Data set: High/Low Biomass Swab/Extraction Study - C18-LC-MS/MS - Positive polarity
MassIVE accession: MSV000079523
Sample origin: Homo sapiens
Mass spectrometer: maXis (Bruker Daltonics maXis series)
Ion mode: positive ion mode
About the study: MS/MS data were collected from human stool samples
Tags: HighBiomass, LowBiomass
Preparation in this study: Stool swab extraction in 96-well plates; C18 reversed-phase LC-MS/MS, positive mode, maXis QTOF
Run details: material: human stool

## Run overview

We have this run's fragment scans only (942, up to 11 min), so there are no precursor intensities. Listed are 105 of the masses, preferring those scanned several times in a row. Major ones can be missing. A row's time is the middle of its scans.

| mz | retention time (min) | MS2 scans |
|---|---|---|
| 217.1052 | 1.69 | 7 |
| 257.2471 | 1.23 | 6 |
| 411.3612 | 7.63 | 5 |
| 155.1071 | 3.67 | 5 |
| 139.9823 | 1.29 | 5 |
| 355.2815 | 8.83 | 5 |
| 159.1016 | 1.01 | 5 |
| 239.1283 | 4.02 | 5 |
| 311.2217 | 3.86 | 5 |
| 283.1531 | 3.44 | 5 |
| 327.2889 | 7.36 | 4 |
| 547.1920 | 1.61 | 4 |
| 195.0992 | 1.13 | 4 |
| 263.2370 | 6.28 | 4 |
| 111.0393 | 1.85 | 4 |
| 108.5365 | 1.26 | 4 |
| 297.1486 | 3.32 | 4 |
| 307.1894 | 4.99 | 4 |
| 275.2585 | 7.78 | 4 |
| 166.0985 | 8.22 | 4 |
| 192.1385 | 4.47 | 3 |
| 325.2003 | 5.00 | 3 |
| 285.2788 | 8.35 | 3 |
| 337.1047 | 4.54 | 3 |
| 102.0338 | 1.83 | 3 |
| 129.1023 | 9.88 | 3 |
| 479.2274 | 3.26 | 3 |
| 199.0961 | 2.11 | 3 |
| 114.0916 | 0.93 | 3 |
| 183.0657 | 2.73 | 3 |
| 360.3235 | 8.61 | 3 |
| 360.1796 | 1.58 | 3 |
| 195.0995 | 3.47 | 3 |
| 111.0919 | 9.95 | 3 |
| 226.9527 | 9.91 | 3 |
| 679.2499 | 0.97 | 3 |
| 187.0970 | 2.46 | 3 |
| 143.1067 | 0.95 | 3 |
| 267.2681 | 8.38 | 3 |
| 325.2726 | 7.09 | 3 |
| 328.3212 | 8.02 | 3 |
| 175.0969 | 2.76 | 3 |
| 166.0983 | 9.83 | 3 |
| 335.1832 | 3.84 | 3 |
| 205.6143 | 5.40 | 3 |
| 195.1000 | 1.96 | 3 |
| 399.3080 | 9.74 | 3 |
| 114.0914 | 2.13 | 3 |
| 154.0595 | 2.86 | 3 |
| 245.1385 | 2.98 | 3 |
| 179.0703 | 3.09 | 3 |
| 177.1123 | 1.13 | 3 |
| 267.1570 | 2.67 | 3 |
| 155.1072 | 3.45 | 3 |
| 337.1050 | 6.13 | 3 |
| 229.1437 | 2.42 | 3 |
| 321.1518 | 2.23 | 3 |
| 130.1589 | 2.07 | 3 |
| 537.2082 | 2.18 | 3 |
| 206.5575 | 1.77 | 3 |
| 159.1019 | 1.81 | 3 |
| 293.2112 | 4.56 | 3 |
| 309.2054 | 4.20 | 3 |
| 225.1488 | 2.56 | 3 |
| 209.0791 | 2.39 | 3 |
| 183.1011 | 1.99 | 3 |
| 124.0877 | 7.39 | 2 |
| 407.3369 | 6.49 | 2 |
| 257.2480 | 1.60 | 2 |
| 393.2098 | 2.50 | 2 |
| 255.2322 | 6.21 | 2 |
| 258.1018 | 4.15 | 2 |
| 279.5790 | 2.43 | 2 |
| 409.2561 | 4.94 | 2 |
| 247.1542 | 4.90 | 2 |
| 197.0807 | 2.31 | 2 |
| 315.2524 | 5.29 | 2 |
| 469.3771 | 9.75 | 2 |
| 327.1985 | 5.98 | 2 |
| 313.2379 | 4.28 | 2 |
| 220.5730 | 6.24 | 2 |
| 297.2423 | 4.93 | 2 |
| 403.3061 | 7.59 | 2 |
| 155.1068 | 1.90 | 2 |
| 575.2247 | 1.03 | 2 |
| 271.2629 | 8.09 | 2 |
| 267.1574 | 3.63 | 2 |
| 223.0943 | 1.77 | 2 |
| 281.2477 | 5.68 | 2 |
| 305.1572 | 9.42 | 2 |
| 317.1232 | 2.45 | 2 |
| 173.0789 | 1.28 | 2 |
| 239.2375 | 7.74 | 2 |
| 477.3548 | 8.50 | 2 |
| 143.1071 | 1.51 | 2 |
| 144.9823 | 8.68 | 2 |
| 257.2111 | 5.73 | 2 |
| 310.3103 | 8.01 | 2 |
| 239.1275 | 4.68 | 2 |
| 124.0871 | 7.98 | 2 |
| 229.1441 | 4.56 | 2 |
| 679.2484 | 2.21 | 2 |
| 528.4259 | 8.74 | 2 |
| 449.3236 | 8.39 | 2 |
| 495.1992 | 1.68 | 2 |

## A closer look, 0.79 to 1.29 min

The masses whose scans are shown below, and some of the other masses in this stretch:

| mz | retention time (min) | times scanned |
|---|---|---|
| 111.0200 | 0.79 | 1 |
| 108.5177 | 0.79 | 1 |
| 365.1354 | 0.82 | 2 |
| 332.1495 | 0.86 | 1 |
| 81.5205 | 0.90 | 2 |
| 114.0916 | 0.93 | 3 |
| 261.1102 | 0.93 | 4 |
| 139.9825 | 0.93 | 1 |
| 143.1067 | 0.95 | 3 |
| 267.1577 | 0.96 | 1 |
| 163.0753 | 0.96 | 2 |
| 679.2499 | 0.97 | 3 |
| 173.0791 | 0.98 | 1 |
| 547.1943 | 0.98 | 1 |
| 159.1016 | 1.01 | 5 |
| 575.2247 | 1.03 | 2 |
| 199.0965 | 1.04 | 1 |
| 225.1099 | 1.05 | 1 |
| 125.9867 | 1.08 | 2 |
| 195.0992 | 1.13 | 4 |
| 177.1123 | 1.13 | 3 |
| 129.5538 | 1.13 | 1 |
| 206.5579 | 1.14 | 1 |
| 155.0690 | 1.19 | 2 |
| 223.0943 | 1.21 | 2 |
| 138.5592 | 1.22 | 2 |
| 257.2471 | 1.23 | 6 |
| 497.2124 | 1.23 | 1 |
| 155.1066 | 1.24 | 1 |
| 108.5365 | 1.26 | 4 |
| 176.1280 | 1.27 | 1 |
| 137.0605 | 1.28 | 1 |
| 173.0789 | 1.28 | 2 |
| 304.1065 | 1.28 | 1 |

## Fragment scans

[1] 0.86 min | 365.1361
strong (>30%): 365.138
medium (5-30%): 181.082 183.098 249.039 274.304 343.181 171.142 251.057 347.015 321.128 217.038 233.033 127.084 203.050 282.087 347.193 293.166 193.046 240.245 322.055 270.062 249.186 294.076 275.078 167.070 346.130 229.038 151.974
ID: The ion is C20H22NaO5+. This ion alone may not settle the call.

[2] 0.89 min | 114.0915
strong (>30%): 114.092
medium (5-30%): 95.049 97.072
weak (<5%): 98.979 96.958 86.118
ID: Tentative composition C6H12NO+.

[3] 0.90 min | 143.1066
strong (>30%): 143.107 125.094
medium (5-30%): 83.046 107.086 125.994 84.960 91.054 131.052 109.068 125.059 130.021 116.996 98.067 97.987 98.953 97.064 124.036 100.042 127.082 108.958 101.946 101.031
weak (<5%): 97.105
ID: The ion is C8H15O2+.

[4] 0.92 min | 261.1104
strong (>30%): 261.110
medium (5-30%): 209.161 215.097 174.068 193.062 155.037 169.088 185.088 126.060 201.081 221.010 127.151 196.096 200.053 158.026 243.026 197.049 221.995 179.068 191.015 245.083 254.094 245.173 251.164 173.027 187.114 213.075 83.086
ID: Tentative composition C13H18NaO4+. This ion alone may not settle the call.

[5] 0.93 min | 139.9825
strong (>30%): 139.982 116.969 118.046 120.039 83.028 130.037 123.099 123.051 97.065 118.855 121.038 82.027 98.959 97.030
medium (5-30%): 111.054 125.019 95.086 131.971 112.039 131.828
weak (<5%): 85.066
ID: No confident formula. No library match.

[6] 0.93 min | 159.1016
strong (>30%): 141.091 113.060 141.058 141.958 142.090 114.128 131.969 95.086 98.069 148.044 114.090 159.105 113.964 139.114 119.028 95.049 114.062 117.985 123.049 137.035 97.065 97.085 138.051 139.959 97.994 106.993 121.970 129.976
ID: The ion is C8H15O3+. Much of the strong signal is not assigned to this ion.

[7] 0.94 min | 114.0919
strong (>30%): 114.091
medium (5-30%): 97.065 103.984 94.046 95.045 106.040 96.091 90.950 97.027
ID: Tentative composition C6H12NO+.

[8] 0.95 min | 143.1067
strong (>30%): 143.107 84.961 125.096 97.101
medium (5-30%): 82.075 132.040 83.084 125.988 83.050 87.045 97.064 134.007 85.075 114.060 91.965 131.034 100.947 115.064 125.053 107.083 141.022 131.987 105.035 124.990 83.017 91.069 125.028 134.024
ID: The ion is C8H15O2+.

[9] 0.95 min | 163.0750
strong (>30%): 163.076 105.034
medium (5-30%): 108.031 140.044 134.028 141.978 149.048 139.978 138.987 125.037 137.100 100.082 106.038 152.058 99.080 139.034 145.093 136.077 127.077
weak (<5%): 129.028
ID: Tentative composition C10H11O2+. A better scan would help confirm this.

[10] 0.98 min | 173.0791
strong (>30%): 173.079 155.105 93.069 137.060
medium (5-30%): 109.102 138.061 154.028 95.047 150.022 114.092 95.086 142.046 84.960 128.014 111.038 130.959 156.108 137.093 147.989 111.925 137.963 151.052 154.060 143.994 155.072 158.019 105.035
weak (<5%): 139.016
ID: Low-mass fragments fit 95.086 C7H11+. No confident formula. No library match.

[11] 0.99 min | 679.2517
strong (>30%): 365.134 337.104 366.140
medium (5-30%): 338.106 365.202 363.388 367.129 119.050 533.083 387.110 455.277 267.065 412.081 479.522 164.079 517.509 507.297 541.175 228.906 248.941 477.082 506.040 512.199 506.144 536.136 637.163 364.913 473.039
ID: No confident formula. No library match.

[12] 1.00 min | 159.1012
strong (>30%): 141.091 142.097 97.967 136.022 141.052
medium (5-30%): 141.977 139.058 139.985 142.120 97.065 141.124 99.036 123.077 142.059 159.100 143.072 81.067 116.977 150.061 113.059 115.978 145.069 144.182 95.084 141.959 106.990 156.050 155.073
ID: Tentative composition C8H15O3+. Much of the strong signal is not assigned to this ion.

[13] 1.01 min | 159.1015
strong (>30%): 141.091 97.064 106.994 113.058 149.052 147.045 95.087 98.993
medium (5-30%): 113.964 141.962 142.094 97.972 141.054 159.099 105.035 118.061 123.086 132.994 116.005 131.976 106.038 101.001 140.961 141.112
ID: Tentative composition C8H15O3+. Much of the strong signal is not assigned to this ion.

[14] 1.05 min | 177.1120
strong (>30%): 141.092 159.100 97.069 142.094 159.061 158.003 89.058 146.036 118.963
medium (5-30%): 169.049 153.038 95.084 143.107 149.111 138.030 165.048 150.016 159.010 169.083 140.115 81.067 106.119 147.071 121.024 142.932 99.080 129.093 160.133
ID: Tentative composition C8H17O4+. Much of the strong signal is not assigned to this ion.

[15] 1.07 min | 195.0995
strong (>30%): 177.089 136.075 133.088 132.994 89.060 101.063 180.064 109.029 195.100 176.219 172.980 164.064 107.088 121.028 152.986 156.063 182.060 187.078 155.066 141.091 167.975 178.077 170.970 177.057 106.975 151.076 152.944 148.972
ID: [M+H]+ of C7H10N6O; best candidate, uncertain: 2-[(6-amino-9H-purin-8-yl)amino]ethanol, Nc1ncnc2[nH]c(NCCO)nc12. Much of the strong signal is not assigned to this ion.

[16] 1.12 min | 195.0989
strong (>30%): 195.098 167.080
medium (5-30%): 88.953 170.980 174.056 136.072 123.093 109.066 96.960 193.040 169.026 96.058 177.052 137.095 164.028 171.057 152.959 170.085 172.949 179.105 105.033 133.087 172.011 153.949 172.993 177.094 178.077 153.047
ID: Tentative composition C9H16NaO3+. This ion alone may not settle the call. Much of the strong signal is not assigned to this ion.

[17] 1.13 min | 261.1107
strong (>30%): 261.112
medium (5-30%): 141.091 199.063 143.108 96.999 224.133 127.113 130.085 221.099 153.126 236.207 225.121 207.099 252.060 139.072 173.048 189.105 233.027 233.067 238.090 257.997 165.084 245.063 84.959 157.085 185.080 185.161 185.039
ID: Tentative composition C13H18NaO4+. This ion alone may not settle the call.

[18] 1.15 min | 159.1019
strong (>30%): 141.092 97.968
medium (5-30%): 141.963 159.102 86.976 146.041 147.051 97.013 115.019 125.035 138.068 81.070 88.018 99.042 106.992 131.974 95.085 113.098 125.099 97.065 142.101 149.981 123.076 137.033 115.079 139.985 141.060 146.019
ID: The ion is C8H15O3+. Much of the strong signal is not assigned to this ion.

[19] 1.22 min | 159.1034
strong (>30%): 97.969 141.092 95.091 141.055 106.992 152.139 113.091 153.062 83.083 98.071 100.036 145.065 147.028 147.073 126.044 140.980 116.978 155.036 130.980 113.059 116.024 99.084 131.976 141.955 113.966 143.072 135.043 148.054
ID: Losses from the precursor: H2O to 141.092. Low-mass fragments fit 141.092 C8H13O2+. No confident formula. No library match.

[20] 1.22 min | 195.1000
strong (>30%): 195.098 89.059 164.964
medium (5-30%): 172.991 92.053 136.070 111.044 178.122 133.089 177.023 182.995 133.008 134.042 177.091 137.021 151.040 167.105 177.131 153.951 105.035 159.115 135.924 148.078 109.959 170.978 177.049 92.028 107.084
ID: Tentative composition C9H16NaO3+. This ion alone may not settle the call. Much of the strong signal is not assigned to this ion.

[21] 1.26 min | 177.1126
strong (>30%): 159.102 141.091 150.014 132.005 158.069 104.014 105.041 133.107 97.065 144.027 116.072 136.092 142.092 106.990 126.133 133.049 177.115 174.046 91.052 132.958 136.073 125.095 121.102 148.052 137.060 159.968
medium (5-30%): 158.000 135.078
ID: Tentative composition C8H17O4+. Much of the strong signal is not assigned to this ion.

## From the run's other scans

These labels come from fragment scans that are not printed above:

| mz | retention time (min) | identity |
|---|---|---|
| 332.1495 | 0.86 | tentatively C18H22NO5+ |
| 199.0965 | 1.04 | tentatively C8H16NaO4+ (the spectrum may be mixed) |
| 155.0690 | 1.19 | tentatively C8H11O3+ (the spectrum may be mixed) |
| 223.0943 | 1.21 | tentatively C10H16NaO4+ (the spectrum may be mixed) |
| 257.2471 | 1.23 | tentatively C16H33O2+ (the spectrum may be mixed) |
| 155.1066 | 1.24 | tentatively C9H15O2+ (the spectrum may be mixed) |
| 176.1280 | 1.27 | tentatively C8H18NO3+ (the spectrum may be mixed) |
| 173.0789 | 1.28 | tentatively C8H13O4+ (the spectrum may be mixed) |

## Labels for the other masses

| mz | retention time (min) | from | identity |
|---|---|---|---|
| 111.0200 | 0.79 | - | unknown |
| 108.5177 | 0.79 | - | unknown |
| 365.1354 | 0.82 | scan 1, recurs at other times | probably C20H22NaO5+ (perhaps background, or a peak's tail) |
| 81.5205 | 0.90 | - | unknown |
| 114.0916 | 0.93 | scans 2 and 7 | tentatively C6H12NO+ |
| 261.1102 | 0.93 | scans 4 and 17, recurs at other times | tentatively C13H18NaO4+ (perhaps background, or a peak's tail) |
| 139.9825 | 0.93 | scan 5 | unknown |
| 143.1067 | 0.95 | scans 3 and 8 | probably C8H15O2+ |
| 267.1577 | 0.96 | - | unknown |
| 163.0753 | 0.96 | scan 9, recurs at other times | tentatively C10H11O2+ (perhaps background, or a peak's tail) |
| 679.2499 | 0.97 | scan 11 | unknown |
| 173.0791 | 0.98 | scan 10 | unknown |
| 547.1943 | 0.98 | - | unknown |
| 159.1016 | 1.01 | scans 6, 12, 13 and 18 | probably C8H15O3+ (the spectrum may be mixed) |
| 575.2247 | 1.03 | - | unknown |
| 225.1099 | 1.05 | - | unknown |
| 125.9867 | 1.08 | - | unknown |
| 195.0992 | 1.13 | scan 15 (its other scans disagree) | tentatively 2-[(6-amino-9H-purin-8-yl)amino]ethanol, C7H10N6O [M+H]+ (the spectrum may be mixed) |
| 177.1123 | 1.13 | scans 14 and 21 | tentatively C8H17O4+ (the spectrum may be mixed) |
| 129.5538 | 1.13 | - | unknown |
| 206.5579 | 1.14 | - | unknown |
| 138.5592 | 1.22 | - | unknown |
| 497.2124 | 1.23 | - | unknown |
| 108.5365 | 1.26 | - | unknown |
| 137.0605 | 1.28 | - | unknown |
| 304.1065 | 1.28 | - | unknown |